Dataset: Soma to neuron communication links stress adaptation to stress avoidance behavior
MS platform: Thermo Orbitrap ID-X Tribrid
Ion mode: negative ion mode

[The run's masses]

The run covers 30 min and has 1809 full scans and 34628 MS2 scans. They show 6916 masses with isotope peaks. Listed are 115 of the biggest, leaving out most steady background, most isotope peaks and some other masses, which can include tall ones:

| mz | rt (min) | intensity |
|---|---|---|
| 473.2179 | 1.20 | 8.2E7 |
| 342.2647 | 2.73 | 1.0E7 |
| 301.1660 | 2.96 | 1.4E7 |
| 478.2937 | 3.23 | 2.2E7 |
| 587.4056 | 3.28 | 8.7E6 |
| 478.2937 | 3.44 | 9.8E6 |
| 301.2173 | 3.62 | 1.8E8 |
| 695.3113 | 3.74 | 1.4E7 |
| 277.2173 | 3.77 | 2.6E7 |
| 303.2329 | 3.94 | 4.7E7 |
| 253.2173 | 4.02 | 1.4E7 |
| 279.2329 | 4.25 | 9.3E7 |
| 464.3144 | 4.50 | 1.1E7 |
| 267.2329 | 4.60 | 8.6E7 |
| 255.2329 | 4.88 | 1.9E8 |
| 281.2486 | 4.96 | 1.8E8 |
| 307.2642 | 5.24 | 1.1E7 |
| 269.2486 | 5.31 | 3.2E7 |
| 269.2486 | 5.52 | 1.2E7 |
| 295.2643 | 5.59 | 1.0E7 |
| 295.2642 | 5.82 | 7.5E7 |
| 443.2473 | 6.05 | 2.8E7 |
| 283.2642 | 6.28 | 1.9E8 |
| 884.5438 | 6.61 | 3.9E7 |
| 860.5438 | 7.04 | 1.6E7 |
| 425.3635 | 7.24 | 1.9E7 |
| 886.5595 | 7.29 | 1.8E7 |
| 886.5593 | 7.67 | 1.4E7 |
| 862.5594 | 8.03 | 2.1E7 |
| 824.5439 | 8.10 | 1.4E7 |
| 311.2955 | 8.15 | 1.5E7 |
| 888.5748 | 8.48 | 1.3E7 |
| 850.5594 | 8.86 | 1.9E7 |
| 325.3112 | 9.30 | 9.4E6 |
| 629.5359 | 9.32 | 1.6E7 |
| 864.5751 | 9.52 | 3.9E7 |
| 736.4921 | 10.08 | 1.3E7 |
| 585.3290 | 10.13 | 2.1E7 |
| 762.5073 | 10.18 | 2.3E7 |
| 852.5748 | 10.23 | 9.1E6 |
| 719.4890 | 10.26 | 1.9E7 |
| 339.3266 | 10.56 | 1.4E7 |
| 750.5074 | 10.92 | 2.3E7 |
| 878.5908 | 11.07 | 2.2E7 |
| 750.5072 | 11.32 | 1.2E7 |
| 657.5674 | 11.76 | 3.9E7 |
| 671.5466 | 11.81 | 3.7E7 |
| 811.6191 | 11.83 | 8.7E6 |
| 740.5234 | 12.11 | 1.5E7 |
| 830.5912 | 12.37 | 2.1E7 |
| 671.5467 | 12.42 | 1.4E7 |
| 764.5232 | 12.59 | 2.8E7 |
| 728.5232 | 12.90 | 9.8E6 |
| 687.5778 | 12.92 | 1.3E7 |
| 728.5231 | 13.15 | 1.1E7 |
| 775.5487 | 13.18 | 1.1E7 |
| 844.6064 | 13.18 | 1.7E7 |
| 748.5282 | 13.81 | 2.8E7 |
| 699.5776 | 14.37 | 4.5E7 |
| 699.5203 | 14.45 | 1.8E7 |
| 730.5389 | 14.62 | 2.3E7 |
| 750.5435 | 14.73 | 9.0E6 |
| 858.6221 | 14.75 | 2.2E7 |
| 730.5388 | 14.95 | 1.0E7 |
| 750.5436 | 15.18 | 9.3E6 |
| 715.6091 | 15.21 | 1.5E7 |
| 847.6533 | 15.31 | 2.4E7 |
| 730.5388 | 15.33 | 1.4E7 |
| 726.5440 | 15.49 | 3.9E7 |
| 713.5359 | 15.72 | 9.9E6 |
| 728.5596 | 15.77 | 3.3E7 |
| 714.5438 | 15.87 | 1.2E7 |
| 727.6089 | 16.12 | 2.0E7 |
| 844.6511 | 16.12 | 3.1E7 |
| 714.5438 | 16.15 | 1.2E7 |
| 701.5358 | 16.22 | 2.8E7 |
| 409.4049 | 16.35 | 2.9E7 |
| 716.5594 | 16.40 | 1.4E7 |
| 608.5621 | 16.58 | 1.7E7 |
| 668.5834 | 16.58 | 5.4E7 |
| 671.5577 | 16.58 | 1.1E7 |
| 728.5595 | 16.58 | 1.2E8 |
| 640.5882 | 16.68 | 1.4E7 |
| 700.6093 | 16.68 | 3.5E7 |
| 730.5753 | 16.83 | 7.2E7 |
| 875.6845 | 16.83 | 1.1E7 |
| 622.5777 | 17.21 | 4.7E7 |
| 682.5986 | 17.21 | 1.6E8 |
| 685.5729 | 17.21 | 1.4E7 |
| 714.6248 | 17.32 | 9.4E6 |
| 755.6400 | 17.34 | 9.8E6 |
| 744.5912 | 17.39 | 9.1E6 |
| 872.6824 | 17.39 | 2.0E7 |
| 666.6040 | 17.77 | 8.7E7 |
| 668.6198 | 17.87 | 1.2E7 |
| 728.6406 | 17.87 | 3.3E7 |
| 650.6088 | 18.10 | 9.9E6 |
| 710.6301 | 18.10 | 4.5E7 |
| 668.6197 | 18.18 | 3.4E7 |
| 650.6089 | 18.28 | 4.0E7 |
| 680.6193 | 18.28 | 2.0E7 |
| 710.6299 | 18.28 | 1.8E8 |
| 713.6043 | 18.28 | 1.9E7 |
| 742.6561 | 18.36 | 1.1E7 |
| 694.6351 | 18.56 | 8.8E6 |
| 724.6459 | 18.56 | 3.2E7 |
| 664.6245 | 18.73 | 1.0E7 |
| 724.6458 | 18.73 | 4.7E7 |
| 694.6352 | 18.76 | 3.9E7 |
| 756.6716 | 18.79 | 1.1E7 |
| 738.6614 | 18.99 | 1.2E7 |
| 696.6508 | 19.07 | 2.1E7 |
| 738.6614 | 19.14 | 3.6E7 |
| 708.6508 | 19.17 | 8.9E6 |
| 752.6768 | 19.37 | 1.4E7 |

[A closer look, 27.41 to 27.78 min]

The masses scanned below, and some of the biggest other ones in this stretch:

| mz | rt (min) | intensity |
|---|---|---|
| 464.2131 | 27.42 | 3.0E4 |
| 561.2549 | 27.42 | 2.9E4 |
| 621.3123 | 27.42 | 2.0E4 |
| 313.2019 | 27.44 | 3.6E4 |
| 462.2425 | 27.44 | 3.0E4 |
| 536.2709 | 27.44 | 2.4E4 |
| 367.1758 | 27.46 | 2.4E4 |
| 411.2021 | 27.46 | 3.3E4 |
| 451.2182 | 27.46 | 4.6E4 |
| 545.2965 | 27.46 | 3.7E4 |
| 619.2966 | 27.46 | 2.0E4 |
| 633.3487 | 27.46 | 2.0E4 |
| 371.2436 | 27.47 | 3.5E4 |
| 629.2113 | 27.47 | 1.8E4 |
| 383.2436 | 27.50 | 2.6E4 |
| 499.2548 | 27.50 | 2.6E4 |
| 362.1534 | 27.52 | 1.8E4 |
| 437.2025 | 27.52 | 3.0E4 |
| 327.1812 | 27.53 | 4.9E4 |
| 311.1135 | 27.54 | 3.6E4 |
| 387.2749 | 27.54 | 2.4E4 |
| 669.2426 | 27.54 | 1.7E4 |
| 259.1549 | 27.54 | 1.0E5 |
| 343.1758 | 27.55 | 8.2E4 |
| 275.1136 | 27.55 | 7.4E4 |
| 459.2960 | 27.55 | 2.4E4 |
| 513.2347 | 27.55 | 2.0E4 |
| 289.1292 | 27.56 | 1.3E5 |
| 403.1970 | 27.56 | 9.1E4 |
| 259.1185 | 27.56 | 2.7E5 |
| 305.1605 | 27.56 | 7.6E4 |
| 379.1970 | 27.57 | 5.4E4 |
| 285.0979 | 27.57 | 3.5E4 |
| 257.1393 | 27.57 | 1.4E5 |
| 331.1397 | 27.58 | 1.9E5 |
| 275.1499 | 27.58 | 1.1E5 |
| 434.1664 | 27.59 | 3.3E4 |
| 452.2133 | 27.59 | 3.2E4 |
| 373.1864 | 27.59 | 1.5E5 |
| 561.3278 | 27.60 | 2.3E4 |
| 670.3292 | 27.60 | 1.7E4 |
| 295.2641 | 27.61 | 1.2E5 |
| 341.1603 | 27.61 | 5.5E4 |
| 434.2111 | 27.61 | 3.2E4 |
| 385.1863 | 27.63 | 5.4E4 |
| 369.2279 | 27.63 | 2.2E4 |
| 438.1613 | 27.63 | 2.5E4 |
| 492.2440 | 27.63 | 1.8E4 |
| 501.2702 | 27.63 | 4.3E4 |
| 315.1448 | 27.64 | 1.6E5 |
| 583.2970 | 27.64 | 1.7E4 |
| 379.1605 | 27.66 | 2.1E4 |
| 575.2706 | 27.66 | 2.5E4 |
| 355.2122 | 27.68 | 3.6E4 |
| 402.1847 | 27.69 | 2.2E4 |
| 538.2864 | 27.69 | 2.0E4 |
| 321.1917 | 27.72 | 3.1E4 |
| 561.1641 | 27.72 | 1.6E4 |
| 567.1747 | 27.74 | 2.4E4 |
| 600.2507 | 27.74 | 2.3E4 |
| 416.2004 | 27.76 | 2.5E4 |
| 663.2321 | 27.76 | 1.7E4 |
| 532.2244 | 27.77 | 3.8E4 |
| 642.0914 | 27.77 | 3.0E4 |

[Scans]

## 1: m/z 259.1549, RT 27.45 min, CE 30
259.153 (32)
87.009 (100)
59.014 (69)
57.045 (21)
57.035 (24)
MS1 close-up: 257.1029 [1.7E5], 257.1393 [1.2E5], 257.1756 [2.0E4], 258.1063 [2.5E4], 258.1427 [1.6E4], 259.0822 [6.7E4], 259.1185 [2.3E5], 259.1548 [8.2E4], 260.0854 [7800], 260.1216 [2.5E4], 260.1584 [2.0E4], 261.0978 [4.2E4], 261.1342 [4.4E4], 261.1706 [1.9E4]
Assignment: Composition C13H23O5-; not identified further. (p = 0.99).
Annotated peaks:
- 57.035: C3H5O-
- 59.014: C2H3O2-
- 87.009: C3H3O3-
- 259.153: C13H23O5- precursor

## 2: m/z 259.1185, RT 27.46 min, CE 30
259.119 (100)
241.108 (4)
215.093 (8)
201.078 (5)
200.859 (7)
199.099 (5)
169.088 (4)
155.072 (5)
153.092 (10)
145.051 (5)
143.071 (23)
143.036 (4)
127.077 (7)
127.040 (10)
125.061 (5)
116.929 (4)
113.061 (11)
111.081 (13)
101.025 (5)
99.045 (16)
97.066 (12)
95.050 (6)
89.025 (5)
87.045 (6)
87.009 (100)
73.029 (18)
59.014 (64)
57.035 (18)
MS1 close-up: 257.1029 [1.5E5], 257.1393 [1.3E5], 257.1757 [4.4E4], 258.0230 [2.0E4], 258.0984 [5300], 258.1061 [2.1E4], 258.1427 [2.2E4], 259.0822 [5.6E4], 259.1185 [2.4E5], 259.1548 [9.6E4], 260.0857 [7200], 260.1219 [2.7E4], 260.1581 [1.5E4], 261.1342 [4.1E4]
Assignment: Composition C12H19O6-; not identified further. (p = 0.99).
Annotated peaks:
- 57.035: C3H5O-
- 59.014: C2H3O2-
- 73.029: C3H5O2-
- 87.009: C3H3O3-
- 87.045: C4H7O2-
- 89.025: C3H5O3-
- 95.050: C6H7O-
- 97.066: C6H9O-
- 99.045: C5H7O2-
- 101.025: C4H5O3-
- 111.081: C7H11O-
- 113.061: C6H9O2-
- 125.061: C7H9O2-
- 127.040: C6H7O3-
- 127.077: C7H11O2-
- 143.071: C7H11O3-
- 145.051: C6H9O4-
- 153.092: C9H13O2-
- 155.072: C8H11O3-
- 201.078: C9H13O5- (C3H6O lost)
- 215.093: C10H15O5- (C2H4O lost)
- 241.108: C12H17O5- (H2O lost)
- 259.119: C12H19O6- precursor

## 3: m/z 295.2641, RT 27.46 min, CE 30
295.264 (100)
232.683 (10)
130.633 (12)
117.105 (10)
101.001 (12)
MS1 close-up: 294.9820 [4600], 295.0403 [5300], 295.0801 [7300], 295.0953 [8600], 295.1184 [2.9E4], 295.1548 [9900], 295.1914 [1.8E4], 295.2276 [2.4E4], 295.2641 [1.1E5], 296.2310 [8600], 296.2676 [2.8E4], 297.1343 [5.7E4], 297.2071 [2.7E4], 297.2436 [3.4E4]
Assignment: Best ion formula, uncertain: C19H35O2-. This scan alone may not settle the call.

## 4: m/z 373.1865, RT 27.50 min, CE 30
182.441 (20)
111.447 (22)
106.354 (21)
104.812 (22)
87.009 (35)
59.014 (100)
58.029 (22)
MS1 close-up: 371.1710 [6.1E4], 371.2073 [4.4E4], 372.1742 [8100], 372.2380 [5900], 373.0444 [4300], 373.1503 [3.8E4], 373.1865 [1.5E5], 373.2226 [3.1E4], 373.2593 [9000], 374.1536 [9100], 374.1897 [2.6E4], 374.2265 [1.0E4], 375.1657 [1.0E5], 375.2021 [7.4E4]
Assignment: Best ion formula, uncertain: C18H29O8-. (p = 0.90).
Annotated peaks:
- 59.014: C2H3O2-
- 87.009: C3H3O3-

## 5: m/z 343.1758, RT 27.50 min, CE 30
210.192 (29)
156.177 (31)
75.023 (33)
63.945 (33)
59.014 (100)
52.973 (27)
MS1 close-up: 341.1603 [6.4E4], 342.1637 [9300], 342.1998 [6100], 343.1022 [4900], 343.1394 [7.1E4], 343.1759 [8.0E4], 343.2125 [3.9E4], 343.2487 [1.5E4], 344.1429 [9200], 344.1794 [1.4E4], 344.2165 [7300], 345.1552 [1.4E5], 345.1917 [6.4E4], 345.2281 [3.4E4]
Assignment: Best ion formula, uncertain: C17H27O7-. Some main peaks are unassigned, so the spectrum may be mixed. The spectrum may be mixed.

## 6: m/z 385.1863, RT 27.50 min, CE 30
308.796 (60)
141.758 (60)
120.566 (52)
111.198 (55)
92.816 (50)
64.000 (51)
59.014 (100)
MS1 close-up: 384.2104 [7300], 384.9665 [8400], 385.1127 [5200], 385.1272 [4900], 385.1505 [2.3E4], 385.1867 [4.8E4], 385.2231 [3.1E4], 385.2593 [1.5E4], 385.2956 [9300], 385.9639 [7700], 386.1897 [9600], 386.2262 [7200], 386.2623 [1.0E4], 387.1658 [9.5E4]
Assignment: Best ion formula, uncertain: C19H29O8-. Some main peaks are unassigned, so the spectrum may be mixed. The spectrum may be mixed.

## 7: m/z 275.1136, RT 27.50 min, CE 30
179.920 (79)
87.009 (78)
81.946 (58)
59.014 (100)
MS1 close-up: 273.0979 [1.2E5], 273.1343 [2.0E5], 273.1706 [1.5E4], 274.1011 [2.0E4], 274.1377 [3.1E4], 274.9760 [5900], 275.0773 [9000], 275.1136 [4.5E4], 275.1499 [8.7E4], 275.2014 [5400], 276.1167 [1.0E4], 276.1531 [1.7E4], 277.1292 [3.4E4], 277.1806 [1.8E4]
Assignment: Best ion formula, uncertain: C12H19O7-. (p = 0.85) The spectrum may be mixed.
Annotated peaks:
- 59.014: C2H3O2-
- 87.009: C3H3O3-

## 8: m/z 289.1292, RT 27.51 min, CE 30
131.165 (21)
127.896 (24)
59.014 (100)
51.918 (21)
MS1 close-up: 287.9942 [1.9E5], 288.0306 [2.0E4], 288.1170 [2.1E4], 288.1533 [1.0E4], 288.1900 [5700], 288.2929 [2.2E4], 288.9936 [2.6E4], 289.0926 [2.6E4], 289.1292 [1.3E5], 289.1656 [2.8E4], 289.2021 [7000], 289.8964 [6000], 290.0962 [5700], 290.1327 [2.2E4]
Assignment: Composition C13H21O7-; not identified further. This scan alone may not settle the call. (p = 0.97).
Annotated peaks:
- 59.014: C2H3O2-

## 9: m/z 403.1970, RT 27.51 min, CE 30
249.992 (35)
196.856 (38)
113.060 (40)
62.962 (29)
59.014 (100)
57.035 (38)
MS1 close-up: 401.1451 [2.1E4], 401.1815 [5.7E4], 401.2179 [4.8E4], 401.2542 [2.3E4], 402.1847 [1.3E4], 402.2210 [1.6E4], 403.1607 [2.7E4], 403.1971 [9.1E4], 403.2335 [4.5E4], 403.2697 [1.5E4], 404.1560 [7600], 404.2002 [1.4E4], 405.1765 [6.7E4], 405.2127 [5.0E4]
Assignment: Composition C19H31O9-; not identified further. (p = 0.93).
Annotated peaks:
- 57.035: C3H5O-
- 59.014: C2H3O2-
- 113.060: C6H9O2-

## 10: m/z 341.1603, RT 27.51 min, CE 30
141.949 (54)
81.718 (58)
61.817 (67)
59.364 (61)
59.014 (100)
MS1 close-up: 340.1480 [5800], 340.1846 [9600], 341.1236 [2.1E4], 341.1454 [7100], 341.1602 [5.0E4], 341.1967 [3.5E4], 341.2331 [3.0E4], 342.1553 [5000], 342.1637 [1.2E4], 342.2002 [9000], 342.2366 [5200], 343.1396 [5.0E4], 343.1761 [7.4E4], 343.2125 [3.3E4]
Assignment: Best ion formula, uncertain: C17H25O7-. This scan alone may not settle the call. Some main peaks are unassigned, so the spectrum may be mixed. The spectrum may be mixed.

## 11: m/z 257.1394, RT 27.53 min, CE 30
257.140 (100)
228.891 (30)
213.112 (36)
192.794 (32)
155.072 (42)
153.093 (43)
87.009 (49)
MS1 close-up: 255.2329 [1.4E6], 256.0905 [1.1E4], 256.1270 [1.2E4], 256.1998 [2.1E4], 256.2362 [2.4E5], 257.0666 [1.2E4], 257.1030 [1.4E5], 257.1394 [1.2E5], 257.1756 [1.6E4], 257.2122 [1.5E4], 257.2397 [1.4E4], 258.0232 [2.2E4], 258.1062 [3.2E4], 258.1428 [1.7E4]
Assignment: Composition C13H21O5-; not identified further. (p = 0.98).
Annotated peaks:
- 87.009: C3H3O3-
- 153.093: C9H13O2-
- 155.072: C8H11O3-
- 257.140: C13H21O5- precursor

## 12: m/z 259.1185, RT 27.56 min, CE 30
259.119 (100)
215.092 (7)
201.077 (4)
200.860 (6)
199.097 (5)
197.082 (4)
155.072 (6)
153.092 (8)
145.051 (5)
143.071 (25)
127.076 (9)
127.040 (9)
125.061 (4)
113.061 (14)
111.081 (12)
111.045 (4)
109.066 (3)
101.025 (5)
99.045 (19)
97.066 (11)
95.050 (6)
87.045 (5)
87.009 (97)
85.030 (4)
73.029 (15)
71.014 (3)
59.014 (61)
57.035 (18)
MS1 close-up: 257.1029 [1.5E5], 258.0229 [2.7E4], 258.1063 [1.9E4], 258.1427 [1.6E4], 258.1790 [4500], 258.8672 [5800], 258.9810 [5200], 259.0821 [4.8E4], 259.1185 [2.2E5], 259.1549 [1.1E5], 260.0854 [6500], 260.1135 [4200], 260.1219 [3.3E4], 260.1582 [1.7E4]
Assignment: Composition C12H19O6-; not identified further. (p = 1.00).
Annotated peaks:
- 57.035: C3H5O-
- 59.014: C2H3O2-
- 73.029: C3H5O2-
- 87.009: C3H3O3-
- 87.045: C4H7O2-
- 95.050: C6H7O-
- 97.066: C6H9O-
- 99.045: C5H7O2-
- 101.025: C4H5O3-
- 111.045: C6H7O2-
- 111.081: C7H11O-
- 113.061: C6H9O2-
- 127.040: C6H7O3-
- 127.076: C7H11O2-
- 143.071: C7H11O3-
- 145.051: C6H9O4-
- 153.092: C9H13O2-
- 155.072: C8H11O3-
- 199.097: C10H15O4- (C2H4O2 lost)
- 215.092: C10H15O5- (C2H4O lost)
- 259.119: C12H19O6- precursor

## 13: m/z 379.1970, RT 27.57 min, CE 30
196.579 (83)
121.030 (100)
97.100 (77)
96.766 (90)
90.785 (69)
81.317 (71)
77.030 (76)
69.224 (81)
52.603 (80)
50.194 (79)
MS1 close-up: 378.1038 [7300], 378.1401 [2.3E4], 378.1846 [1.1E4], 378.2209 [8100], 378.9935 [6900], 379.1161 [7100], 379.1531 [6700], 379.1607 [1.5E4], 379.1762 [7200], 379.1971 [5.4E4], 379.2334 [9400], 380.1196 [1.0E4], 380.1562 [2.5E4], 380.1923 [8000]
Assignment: Best ion formula, uncertain: C17H31O9-. This scan alone may not settle the call. Some main peaks are unassigned, so the spectrum may be mixed. The spectrum may be mixed.

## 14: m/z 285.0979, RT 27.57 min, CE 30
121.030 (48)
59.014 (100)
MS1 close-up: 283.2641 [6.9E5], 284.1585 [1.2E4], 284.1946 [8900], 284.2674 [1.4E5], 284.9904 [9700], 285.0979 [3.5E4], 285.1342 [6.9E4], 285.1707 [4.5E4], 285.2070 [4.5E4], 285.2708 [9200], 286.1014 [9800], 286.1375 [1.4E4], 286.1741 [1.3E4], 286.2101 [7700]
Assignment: Composition C13H17O7-; not identified further. This scan alone may not settle the call. (p = 0.90) The spectrum may be mixed.
Annotated peaks:
- 59.014: C2H3O2-
- 121.030: C7H5O2-
Chance of each structure for C13H18O7 [M-H]-:
- OCC(O)C(O)C(O)C1COC(c2ccc(O)cc2)O1 0.04
- OCC1OC(c2ccc(O)cc2)OCC(O)C(O)C1O 0.03
- OCC(O)C1OC(c2ccc(O)cc2)OC(CO)C1O 0.03
- something else 0.90

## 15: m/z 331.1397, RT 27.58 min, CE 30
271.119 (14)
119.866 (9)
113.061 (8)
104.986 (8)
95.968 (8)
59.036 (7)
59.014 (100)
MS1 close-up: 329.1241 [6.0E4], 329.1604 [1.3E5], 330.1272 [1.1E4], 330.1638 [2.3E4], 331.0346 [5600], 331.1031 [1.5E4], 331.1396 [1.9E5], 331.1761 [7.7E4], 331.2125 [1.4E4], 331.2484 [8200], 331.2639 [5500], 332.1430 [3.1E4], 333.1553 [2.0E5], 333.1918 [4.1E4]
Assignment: Composition C15H23O8-; not identified further. (p = 0.99).
Annotated peaks:
- 59.014: C2H3O2-
- 113.061: C6H9O2-
- 271.119: C13H19O6- (C2H4O2 lost)

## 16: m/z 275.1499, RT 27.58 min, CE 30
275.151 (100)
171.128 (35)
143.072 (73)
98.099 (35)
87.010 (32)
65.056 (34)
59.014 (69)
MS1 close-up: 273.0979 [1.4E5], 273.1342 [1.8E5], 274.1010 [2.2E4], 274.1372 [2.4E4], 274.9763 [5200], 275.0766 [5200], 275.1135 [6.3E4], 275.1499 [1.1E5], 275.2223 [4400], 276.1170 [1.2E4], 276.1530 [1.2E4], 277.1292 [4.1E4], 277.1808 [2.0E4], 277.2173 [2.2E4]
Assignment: Likely formula C13H24O6 ([M-H]-, ion C13H23O6-). This scan alone may not settle the call. (p = 0.77).
Annotated peaks:
- 59.014: C2H3O2-
- 87.010: C3H3O3-
- 143.072: C7H11O3-
- 275.151: C13H23O6- precursor

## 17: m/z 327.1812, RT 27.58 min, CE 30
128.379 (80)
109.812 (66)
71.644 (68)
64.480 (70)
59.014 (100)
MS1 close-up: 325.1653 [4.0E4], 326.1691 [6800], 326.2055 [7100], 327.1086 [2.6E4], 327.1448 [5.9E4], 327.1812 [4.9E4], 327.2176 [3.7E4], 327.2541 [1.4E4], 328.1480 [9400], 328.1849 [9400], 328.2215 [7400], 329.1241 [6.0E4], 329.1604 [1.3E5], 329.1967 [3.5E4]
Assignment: Best ion formula, uncertain: C17H27O6-. This scan alone may not settle the call. Some main peaks are unassigned, so the spectrum may be mixed. The spectrum may be mixed.

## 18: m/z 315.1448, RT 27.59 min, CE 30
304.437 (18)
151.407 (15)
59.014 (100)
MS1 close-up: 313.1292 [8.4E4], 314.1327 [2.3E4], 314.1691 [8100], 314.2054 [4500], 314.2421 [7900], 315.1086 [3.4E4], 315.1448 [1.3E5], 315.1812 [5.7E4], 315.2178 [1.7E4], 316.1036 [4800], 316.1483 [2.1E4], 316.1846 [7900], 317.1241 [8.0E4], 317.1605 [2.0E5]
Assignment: Best ion formula, uncertain: C15H23O7-. This scan alone may not settle the call. (p = 0.88).
Annotated peaks:
- 59.014: C2H3O2-

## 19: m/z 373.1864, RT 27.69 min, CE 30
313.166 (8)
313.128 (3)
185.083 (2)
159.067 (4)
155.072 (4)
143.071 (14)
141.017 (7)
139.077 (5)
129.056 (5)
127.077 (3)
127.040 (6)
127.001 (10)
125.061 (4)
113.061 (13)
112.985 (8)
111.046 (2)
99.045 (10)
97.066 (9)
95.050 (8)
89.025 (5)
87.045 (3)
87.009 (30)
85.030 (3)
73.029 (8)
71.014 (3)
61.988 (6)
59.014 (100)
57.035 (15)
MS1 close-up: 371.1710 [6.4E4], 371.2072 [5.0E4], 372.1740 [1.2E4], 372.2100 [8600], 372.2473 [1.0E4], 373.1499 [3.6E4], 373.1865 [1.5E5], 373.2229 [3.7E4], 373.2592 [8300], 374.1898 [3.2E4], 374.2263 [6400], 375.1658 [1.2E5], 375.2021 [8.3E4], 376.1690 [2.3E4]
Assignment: Composition C18H29O8-; not identified further. (p = 1.00).
Annotated peaks:
- 57.035: C3H5O-
- 59.014: C2H3O2-
- 73.029: C3H5O2-
- 87.009: C3H3O3-
- 89.025: C3H5O3-
- 95.050: C6H7O-
- 97.066: C6H9O-
- 99.045: C5H7O2-
- 113.061: C6H9O2-
- 127.040: C6H7O3-
- 129.056: C6H9O3-
- 139.077: C8H11O2-
- 143.071: C7H11O3-
- 155.072: C8H11O3-
- 159.067: C7H11O4-
- 313.166: C16H25O6- (C2H4O2 lost)

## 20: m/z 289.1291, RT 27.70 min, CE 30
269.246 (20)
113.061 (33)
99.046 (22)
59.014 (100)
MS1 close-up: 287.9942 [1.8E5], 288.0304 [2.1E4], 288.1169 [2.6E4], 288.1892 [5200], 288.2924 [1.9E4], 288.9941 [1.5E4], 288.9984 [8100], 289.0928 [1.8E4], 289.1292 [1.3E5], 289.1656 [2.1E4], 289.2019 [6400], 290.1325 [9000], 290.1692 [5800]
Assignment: Composition C13H21O7-; not identified further. (p = 0.97).
Annotated peaks:
- 59.014: C2H3O2-
- 99.046: C5H7O2-
- 113.061: C6H9O2-

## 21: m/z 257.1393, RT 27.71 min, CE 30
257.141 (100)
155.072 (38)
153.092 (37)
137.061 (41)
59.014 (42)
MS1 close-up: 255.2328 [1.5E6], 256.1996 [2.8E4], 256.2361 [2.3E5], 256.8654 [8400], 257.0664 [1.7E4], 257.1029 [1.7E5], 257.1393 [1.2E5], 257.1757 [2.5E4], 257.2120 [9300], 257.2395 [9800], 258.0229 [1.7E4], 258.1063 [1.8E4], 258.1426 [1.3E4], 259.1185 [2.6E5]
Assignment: Composition C13H21O5-; not identified further. (p = 0.98).
Annotated peaks:
- 59.014: C2H3O2-
- 137.061: C8H9O2-
- 153.092: C9H13O2-
- 155.072: C8H11O3-
- 257.141: C13H21O5- precursor

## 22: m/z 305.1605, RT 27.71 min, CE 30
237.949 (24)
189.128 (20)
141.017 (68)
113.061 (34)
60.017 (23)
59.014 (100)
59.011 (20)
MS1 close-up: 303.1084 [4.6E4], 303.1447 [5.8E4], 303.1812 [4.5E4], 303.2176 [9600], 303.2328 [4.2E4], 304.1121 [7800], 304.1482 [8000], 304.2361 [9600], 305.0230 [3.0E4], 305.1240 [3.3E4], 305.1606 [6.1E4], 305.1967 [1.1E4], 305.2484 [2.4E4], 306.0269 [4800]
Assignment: Composition C14H25O7-; not identified further. This ion alone may not settle the call. (p = 0.97).
Annotated peaks:
- 59.014: C2H3O2-
- 113.061: C6H9O2-
- 189.128: C13H17O-

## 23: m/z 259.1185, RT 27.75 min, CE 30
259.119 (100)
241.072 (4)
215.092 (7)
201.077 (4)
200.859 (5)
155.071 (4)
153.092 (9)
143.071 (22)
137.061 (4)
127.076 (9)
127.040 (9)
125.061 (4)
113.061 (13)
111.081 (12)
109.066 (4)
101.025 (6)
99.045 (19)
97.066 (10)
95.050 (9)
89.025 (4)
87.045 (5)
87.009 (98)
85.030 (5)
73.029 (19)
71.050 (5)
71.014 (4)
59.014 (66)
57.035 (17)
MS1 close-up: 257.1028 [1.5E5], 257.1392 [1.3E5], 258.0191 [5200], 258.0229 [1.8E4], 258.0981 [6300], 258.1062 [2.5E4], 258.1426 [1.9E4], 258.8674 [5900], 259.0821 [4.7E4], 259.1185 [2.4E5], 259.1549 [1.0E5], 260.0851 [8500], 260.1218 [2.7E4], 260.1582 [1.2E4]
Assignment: Composition C12H19O6-; not identified further. (p = 0.99).
Annotated peaks:
- 57.035: C3H5O-
- 59.014: C2H3O2-
- 71.050: C4H7O-
- 73.029: C3H5O2-
- 85.030: C4H5O2-
- 87.009: C3H3O3-
- 87.045: C4H7O2-
- 89.025: C3H5O3-
- 95.050: C6H7O-
- 97.066: C6H9O-
- 99.045: C5H7O2-
- 101.025: C4H5O3-
- 109.066: C7H9O-
- 111.081: C7H11O-
- 113.061: C6H9O2-
- 125.061: C7H9O2-
- 127.040: C6H7O3-
- 127.076: C7H11O2-
- 137.061: C8H9O2-
- 143.071: C7H11O3-
- 153.092: C9H13O2-
- 155.071: C8H11O3-
- 201.077: C9H13O5- (C3H6O lost)
- 215.092: C10H15O5- (C2H4O lost)
- 259.119: C12H19O6- precursor

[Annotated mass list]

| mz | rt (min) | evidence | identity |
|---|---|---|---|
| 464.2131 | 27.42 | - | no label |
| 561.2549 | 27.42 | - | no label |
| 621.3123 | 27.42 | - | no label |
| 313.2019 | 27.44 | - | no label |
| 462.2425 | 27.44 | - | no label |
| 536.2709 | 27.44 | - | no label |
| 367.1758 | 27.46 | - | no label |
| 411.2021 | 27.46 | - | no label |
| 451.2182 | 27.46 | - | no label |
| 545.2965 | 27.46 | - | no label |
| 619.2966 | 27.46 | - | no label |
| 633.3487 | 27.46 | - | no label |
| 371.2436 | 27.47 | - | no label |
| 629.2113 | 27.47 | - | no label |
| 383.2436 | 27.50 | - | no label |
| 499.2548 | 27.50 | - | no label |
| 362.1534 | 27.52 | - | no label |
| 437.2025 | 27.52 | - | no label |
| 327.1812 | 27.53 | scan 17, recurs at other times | tentatively C17H27O6- (the spectrum may be mixed) (perhaps background, or a peak's tail) |
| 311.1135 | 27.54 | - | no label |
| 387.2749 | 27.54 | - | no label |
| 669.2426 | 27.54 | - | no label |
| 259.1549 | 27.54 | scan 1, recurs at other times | C13H23O5- (perhaps background, or a peak's tail) |
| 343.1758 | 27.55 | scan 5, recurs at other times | tentatively C17H27O7- (the spectrum may be mixed) (perhaps background, or a peak's tail) |
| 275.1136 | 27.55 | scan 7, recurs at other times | tentatively C12H19O7- (the spectrum may be mixed) (perhaps background, or a peak's tail) |
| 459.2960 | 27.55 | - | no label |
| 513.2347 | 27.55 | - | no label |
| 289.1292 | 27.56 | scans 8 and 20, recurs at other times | probably C13H21O7- (perhaps background, or a peak's tail) |
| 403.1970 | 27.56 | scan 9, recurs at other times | C19H31O9- (perhaps background, or a peak's tail) |
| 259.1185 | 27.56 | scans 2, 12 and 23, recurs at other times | C12H19O6- (perhaps background, or a peak's tail) |
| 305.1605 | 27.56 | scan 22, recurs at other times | probably C14H25O7- (perhaps background, or a peak's tail) |
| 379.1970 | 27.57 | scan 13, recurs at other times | tentatively C17H31O9- (the spectrum may be mixed) (perhaps background, or a peak's tail) |
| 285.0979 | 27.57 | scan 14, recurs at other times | probably C13H17O7- (the spectrum may be mixed) (perhaps background, or a peak's tail) |
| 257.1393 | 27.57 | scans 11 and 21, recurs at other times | C13H21O5- (perhaps background, or a peak's tail) |
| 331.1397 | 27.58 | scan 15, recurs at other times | C15H23O8- (perhaps background, or a peak's tail) |
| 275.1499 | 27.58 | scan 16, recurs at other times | probably C13H24O6 [M-H]- (perhaps background, or a peak's tail) |
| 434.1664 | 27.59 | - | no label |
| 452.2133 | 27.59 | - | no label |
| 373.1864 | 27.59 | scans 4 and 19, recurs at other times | tentatively C18H29O8- (perhaps background, or a peak's tail) |
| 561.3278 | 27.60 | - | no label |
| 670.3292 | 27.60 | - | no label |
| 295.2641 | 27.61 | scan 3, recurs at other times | tentatively C19H35O2- (perhaps background, or a peak's tail) |
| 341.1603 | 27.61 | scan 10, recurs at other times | tentatively C17H25O7- (the spectrum may be mixed) (perhaps background, or a peak's tail) |
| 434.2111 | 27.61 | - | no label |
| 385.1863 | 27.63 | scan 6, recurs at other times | tentatively C19H29O8- (the spectrum may be mixed) (perhaps background, or a peak's tail) |
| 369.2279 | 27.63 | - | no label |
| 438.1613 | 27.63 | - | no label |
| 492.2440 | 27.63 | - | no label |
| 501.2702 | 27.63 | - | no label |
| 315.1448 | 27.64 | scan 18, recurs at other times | tentatively C15H23O7- (perhaps background, or a peak's tail) |
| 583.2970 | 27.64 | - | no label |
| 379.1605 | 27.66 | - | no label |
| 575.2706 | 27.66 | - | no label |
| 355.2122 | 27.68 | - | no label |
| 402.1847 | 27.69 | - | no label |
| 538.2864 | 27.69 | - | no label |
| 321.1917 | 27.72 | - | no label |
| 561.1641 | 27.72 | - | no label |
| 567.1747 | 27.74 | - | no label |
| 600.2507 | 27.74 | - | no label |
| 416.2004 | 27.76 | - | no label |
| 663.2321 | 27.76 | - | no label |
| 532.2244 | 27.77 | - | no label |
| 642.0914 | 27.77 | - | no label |